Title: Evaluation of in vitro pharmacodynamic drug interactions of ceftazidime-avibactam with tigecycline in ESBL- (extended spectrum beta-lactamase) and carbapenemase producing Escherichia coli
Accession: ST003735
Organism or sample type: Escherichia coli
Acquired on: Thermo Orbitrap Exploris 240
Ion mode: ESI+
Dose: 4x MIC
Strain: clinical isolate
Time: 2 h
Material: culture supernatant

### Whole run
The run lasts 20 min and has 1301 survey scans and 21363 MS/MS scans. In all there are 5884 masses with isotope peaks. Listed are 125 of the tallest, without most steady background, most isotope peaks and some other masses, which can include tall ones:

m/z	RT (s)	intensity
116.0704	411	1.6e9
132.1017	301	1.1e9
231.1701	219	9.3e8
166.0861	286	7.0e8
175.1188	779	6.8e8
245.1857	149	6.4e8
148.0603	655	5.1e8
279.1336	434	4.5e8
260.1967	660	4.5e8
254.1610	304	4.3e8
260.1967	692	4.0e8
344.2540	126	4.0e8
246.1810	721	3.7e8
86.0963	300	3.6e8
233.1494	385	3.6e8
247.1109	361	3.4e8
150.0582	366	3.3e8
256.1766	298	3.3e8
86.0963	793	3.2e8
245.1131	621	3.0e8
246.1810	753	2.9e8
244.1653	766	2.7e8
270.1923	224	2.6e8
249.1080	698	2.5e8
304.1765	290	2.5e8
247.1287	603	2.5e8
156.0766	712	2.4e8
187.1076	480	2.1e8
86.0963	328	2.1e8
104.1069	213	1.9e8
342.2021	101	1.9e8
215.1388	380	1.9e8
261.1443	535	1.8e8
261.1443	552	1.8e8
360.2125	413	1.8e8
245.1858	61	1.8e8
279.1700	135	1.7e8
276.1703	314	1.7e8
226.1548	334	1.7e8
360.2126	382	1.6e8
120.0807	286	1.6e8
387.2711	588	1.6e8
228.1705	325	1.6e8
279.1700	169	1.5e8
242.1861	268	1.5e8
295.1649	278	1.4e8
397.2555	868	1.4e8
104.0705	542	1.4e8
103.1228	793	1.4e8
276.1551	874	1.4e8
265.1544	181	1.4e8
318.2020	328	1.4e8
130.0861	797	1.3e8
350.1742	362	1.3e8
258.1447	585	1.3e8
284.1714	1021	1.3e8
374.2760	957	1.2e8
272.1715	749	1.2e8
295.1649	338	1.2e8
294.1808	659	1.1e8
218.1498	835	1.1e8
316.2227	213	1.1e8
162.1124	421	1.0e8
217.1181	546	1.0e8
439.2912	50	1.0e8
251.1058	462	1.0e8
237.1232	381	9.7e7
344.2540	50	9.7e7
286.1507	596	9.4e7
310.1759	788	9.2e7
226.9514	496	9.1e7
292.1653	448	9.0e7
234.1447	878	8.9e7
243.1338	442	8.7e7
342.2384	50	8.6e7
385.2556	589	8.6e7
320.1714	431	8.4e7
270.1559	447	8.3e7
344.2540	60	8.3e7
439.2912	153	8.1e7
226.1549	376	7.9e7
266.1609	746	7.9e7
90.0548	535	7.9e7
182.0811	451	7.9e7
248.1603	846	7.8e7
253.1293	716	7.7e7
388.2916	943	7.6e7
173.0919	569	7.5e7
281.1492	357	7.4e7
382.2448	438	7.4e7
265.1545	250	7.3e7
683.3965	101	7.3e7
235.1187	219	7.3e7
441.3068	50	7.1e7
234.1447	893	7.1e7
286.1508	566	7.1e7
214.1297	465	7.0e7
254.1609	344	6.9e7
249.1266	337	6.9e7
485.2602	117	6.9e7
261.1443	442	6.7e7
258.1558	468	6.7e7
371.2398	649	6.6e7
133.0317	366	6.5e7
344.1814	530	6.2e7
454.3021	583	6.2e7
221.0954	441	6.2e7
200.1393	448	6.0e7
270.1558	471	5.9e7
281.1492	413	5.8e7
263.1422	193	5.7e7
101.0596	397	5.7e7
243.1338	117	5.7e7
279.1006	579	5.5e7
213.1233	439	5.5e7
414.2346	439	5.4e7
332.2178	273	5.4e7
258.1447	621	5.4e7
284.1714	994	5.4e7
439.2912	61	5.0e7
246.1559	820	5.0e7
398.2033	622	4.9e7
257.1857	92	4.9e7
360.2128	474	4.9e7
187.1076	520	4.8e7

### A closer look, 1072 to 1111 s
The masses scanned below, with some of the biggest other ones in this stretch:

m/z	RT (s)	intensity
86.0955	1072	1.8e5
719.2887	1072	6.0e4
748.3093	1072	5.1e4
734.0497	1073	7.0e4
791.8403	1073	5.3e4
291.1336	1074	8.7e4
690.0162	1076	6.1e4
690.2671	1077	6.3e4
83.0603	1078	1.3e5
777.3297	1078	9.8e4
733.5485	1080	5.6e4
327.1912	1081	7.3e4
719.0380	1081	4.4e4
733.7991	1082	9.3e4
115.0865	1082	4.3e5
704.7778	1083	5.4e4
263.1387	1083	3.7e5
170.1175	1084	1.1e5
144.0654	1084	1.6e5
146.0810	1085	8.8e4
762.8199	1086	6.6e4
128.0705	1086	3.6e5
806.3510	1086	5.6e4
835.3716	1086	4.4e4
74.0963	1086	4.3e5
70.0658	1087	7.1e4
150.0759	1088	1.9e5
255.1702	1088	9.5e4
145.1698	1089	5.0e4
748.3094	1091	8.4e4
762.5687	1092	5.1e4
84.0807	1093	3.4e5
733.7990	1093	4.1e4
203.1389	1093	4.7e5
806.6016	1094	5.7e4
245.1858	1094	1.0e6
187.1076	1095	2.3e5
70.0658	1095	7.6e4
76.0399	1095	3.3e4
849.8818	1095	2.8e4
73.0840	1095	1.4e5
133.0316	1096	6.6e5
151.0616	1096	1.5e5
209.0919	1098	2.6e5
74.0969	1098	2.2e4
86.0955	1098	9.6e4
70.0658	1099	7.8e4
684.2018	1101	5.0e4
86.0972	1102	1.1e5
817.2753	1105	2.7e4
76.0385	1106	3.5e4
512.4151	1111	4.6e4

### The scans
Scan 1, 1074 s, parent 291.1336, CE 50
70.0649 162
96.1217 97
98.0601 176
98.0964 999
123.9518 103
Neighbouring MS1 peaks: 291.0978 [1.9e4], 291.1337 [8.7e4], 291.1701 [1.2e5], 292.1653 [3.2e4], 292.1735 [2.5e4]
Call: Ion C15H19N2O4+, likely [M+H]+ of C15H18N2O4; structure open. The spectrum may be mixed.
Peak assignments:
70.0649 C4H8N+
98.0601 C5H8NO+ loss of C10H11NO3
98.0964 C6H12N+ loss of C9H7NO4

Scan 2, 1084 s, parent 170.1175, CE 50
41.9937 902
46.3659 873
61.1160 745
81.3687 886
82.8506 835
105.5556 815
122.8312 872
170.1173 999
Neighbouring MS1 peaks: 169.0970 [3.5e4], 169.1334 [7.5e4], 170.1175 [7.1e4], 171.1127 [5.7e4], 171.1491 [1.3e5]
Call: The ion is C9H16NO2+. This scan alone may not settle the call. Some main peaks are unassigned, so the spectrum may be mixed.

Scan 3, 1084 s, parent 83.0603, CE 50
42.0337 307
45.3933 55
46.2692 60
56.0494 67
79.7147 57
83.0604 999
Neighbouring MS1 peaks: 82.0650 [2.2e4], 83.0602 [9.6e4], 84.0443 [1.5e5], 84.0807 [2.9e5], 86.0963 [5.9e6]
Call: The ion is C4H7N2+.
Peak assignments:
42.0337 C2H4N+ loss of C2H3N
56.0494 C3H6N+ loss of HCN
83.0604 precursor

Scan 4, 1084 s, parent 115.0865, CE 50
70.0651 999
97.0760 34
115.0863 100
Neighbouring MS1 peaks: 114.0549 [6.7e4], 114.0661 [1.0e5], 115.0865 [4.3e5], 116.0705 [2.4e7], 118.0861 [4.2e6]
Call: The ion is C5H11N2O+. Likely class: Carboxylic acids and derivatives.
Possible structures (probability):
3-aminopiperidin-2-one, NC1CCCNC1=O as [M+H]+ (0.27)
Ornithine, NCCCC(N)C(=O)O as [M+H-H2O]+ (0.27)
prolinamide, NC(=O)C1CCCN1 as [M+H]+ (0.07)
something else (0.39)
Peak assignments:
70.0651 C4H8N+ loss of CH3NO
115.0863 precursor

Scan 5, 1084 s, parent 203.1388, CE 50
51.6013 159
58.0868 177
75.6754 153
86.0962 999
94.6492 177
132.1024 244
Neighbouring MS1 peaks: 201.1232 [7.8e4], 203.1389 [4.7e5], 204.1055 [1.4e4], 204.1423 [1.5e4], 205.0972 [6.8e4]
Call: Ion C9H19N2O3+, likely [M+H]+ of C9H18N2O3; structure open. Likely class: Carboxylic acids and derivatives.
Possible structures for C9H18N2O3 [M+H]+ (probability):
Ala-Leu, CC(C)CC(NC(=O)C(C)N)C(=O)O (0.37)
Ala-Ile, CCC(C)C(NC(=O)C(C)N)C(=O)O (0.07)
Leu-ala, CC(C)CC(N)C(=O)NC(C)C(=O)O (0.06)
something else (0.50)
Peak assignments:
86.0962 C5H12N+ loss of C4H7NO3
132.1024 C6H14NO2+ loss of C3H5NO

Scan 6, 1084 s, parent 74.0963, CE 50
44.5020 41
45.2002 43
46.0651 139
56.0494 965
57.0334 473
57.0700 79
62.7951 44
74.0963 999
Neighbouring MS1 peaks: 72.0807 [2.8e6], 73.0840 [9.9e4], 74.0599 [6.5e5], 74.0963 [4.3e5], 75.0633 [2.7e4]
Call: Ion C4H12N+, likely [M+H]+ of C4H11N; structure open. The spectrum may be mixed.

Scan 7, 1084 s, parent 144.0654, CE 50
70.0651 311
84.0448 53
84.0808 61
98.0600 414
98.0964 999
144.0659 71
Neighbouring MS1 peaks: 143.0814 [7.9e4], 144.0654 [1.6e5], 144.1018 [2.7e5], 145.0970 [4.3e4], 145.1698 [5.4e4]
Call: Ion C6H10NO3+, likely [M+H]+ of C6H9NO3; structure open. Some main peaks are unassigned, so the spectrum may be mixed. The spectrum may be mixed.

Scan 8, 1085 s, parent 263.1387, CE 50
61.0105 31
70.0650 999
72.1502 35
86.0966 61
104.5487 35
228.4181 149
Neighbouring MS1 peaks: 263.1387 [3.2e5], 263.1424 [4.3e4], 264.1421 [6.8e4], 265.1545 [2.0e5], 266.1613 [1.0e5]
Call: Ion C14H19N2O3+, likely [M+H]+ of C14H18N2O3; structure open. This scan alone may not settle the call.
Peak assignments:
70.0650 C4H8N+ loss of C10H11NO3
86.0966 C5H12N+ loss of C9H7NO3

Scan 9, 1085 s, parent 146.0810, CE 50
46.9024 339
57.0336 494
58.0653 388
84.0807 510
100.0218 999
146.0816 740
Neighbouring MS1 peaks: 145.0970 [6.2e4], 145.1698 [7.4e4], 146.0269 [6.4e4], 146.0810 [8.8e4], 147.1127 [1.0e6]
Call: Ion formula probably C6H12NO3+.
Peak assignments:
57.0336 C3H5O+ loss of C3H7NO2
58.0653 C3H8N+ loss of C3H4O3
84.0807 C5H10N+ loss of CH2O3
146.0816 precursor

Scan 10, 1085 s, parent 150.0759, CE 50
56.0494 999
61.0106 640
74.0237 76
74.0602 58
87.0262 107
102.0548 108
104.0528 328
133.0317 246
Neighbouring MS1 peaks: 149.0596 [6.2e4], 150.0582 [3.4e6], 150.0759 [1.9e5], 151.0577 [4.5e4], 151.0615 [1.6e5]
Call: Ion C5H12NO4+, likely [M+H]+ of C5H11NO4; structure open. Some main peaks are unassigned, so the spectrum may be mixed. The spectrum may be mixed.

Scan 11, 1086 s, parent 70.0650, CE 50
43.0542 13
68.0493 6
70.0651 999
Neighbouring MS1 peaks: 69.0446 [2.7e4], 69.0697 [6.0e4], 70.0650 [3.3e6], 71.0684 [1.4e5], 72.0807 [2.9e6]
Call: The ion is C4H8N+.
Peak assignments:
43.0542 C3H7+ loss of HCN
70.0651 precursor

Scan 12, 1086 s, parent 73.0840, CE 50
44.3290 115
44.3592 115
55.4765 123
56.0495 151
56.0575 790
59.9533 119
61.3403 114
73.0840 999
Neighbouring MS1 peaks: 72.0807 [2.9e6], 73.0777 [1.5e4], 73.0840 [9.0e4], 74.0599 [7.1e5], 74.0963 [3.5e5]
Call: The ion is C4H10N+. The selected precursor is its M+1 isotope peak.

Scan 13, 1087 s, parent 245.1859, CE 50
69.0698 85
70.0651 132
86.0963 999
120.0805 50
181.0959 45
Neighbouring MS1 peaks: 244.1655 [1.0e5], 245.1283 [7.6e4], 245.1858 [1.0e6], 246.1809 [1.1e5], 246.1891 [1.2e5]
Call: [M+H]+ of C12H24N2O3; a weak lead is H-Leu-Ile-OH, CCC(C)C(NC(=O)C(N)CC(C)C)C(=O)O or something close to it. Likely class: Carboxylic acids and derivatives.
Peak assignments:
69.0698 C5H9+ loss of C7H16N2O3
70.0651 C4H8N+ loss of C8H17NO3
86.0963 C5H12N+ loss of C7H13NO3
120.0805 C8H10N+

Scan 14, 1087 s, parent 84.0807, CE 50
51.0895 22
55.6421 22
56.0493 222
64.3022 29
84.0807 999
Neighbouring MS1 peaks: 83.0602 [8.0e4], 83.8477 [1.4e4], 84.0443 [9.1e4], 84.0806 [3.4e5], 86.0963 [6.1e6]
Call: Ion C5H10N+, likely [M+H]+ of C5H9N; structure open. This scan alone may not settle the call.
Peak assignments:
56.0493 C3H6N+ loss of C2H4
84.0807 precursor

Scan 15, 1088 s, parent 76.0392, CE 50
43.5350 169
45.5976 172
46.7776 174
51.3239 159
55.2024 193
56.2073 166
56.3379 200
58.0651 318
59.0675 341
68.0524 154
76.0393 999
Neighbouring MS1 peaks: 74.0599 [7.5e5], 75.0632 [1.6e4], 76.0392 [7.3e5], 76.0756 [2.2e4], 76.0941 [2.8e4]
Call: Ion formula probably C2H6NO2+. Some main peaks are unassigned, so the spectrum may be mixed.

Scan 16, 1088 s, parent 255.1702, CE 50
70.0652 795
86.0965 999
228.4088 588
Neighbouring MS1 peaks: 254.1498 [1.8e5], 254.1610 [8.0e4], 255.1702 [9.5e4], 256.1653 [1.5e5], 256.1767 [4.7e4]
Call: Ion formula probably C13H23N2O3+.
Peak assignments:
70.0652 C4H8N+ loss of C9H15NO3
86.0965 C5H12N+ loss of C8H11NO3

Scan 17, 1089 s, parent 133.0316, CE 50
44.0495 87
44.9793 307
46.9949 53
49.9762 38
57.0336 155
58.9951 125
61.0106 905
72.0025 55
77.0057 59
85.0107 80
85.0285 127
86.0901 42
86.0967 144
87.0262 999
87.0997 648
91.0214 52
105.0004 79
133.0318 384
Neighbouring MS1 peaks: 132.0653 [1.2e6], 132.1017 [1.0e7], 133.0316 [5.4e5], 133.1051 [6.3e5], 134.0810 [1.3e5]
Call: Losses from the precursor: CH2O2 to 87.0262. Small ions: 85.0285 C4H5O2+, 57.0336 C3H5O+. The spectrum may be mixed.

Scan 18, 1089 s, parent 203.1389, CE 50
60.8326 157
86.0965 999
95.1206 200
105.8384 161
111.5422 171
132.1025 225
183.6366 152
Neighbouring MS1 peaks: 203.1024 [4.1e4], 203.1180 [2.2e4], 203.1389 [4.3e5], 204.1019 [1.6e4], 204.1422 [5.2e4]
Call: Ion C9H19N2O3+, likely [M+H]+ of C9H18N2O3; structure open. Likely class: Carboxylic acids and derivatives.
Possible structures for C9H18N2O3 [M+H]+ (probability):
Ala-Leu, CC(C)CC(NC(=O)C(C)N)C(=O)O (0.37)
Ala-Ile, CCC(C)C(NC(=O)C(C)N)C(=O)O (0.05)
Leu-ala, CC(C)CC(N)C(=O)NC(C)C(=O)O (0.04)
something else (0.54)
Peak assignments:
86.0965 C5H12N+ loss of C4H7NO3
132.1025 C6H14NO2+ loss of C3H5NO

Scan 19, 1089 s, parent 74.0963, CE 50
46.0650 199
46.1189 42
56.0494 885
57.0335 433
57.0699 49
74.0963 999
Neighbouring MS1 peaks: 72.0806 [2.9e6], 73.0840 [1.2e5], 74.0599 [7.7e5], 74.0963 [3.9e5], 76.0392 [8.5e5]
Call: Ion C4H12N+, likely [M+H]+ of C4H11N; structure open. The spectrum may be mixed.

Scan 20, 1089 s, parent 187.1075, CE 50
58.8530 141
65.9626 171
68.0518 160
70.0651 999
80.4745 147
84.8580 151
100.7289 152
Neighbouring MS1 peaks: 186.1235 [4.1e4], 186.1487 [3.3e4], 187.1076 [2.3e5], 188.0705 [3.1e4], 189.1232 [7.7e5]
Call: Ion C8H15N2O3+, likely [M+H]+ of C8H14N2O3; structure open.
Possible structures for C8H14N2O3 [M+H]+ (probability):
Methyl prolylglycinate, COC(=O)CNC(=O)C1CCCN1 (0.28)
Alanyl-proline, CC(N)C(=O)N1CCCC1C(=O)O (0.09)
H-pro-ala-oh, CC(NC(=O)C1CCCN1)C(=O)O (0.06)
something else (0.57)
Peak assignments:
70.0651 C4H8N+ loss of C4H7NO3

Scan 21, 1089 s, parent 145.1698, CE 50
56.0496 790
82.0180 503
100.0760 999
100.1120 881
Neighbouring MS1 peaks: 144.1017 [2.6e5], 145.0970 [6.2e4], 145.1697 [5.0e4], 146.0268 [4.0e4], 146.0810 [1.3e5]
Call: Ion C8H21N2+, likely [M+H]+ of C8H20N2; structure open. Likely class: Organonitrogen compounds. The spectrum may be mixed.
Possible structures for C8H20N2 [M+H]+ (probability):
1-N-butyl-1-N',1-N'-dimethylethane-1,1-diamine, CCCCNC(C)N(C)C (0.07)
1-N',1-N'-dimethyl-1-N-(2-methylpropyl)ethane-1,1-diamine, CC(C)CNC(C)N(C)C (0.03)
something else (0.90)
Peak assignments:
56.0496 C3H6N+
100.1120 C6H14N+ loss of C2H7N

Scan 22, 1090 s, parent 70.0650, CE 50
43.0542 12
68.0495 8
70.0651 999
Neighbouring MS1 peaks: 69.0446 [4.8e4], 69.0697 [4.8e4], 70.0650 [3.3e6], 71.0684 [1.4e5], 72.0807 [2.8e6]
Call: The ion is C4H8N+.
Peak assignments:
43.0542 C3H7+ loss of HCN
70.0651 precursor

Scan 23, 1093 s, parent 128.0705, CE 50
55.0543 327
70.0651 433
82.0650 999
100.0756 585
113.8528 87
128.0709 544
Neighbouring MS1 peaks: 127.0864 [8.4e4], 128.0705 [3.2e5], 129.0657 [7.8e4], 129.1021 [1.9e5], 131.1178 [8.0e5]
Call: Ion C6H10NO2+, likely [M+H]+ of C6H9NO2; structure open.
Peak assignments:
55.0543 C4H7+ loss of C2H3NO2
70.0651 C4H8N+ loss of C2H2O2
82.0650 C5H8N+ loss of CH2O2
100.0756 C5H10NO+ loss of CO
128.0709 precursor

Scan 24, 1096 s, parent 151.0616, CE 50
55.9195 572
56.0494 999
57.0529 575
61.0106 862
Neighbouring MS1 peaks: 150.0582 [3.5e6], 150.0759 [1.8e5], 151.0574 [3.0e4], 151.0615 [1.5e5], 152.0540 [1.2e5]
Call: The ion is C5H12NO2S+. The selected precursor is its M+1 isotope peak.

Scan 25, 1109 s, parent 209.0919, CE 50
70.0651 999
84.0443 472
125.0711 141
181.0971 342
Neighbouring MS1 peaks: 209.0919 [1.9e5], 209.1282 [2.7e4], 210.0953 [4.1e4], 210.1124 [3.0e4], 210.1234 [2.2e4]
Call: The ion is C10H13N2O3+. Likely class: Carboxylic acids and derivatives.
Possible structures (probability):
1,7-diazatricyclo[7.3.0.03,7]dodecane-2,6,8-trione, O=C1C2CCC(=O)N2C(=O)C2CCCN12 as [M+H]+ (0.21)
Cyclo(Pro-Glu), O=C(O)CCC1NC(=O)C2CCCN2C1=O as [M+H-H2O]+ (0.10)
PyroGlu-Pro, O=C1CCC(C(=O)N2CCCC2C(=O)O)N1 as [M+H-H2O]+ (0.06)
something else (0.63)
Peak assignments:
70.0651 C4H8N+ loss of C6H5NO3
84.0443 C4H6NO+ loss of C6H7NO2
125.0711 C6H9N2O+ loss of C4H4O2
181.0971 C9H13N2O2+ loss of CO

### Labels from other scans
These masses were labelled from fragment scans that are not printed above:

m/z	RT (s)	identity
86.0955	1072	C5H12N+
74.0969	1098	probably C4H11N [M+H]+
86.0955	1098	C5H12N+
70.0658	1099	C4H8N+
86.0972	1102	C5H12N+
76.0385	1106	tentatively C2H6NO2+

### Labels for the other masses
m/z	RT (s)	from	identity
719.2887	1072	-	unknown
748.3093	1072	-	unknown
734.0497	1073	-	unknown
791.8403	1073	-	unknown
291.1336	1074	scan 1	probably C15H18N2O4 [M+H]+ (the spectrum may be mixed)
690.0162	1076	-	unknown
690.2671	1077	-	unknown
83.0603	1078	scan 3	C4H7N2+
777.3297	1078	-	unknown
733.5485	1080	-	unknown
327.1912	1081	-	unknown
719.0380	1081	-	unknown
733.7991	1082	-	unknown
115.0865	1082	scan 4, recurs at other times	C5H11N2O+ (perhaps background, or a peak's tail)
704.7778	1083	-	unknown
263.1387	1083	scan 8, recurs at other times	probably C14H18N2O3 [M+H]+ (perhaps background, or a peak's tail)
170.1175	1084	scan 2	probably C9H16NO2+ (the spectrum may be mixed)
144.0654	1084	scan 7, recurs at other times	probably C6H9NO3 [M+H]+ (the spectrum may be mixed) (perhaps background, or a peak's tail)
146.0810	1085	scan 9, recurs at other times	tentatively C6H12NO3+ (perhaps background, or a peak's tail)
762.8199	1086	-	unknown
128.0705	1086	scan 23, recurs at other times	probably C6H9NO2 [M+H]+ (perhaps background, or a peak's tail)
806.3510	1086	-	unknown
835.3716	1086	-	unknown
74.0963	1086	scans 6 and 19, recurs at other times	probably C4H11N [M+H]+ (the spectrum may be mixed) (perhaps background, or a peak's tail)
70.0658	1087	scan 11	C4H8N+
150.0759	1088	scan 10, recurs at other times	probably C5H11NO4 [M+H]+ (the spectrum may be mixed) (perhaps background, or a peak's tail)
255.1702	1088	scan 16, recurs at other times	tentatively C13H23N2O3+ (perhaps background, or a peak's tail)
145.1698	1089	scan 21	probably C8H20N2 [M+H]+ (the spectrum may be mixed)
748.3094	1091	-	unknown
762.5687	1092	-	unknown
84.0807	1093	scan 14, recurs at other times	probably C5H9N [M+H]+ (perhaps background, or a peak's tail)
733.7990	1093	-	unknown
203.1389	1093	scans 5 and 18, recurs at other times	probably C9H18N2O3 [M+H]+ (perhaps background, or a peak's tail)
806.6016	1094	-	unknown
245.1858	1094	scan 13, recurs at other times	tentatively H-Leu-Ile-OH or an isomer, C12H24N2O3 [M+H]+ (perhaps background, or a peak's tail)
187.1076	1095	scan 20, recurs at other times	probably C8H14N2O3 [M+H]+ (perhaps background, or a peak's tail)
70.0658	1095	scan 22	C4H8N+
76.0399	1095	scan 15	tentatively C2H6NO2+ (the spectrum may be mixed)
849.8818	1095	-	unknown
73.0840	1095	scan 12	perhaps an isotope peak of C4H10N+
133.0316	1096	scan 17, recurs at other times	unknown (perhaps background, or a peak's tail)
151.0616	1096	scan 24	perhaps an isotope peak of C5H12NO2S+
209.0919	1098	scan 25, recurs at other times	C10H13N2O3+ (perhaps background, or a peak's tail)
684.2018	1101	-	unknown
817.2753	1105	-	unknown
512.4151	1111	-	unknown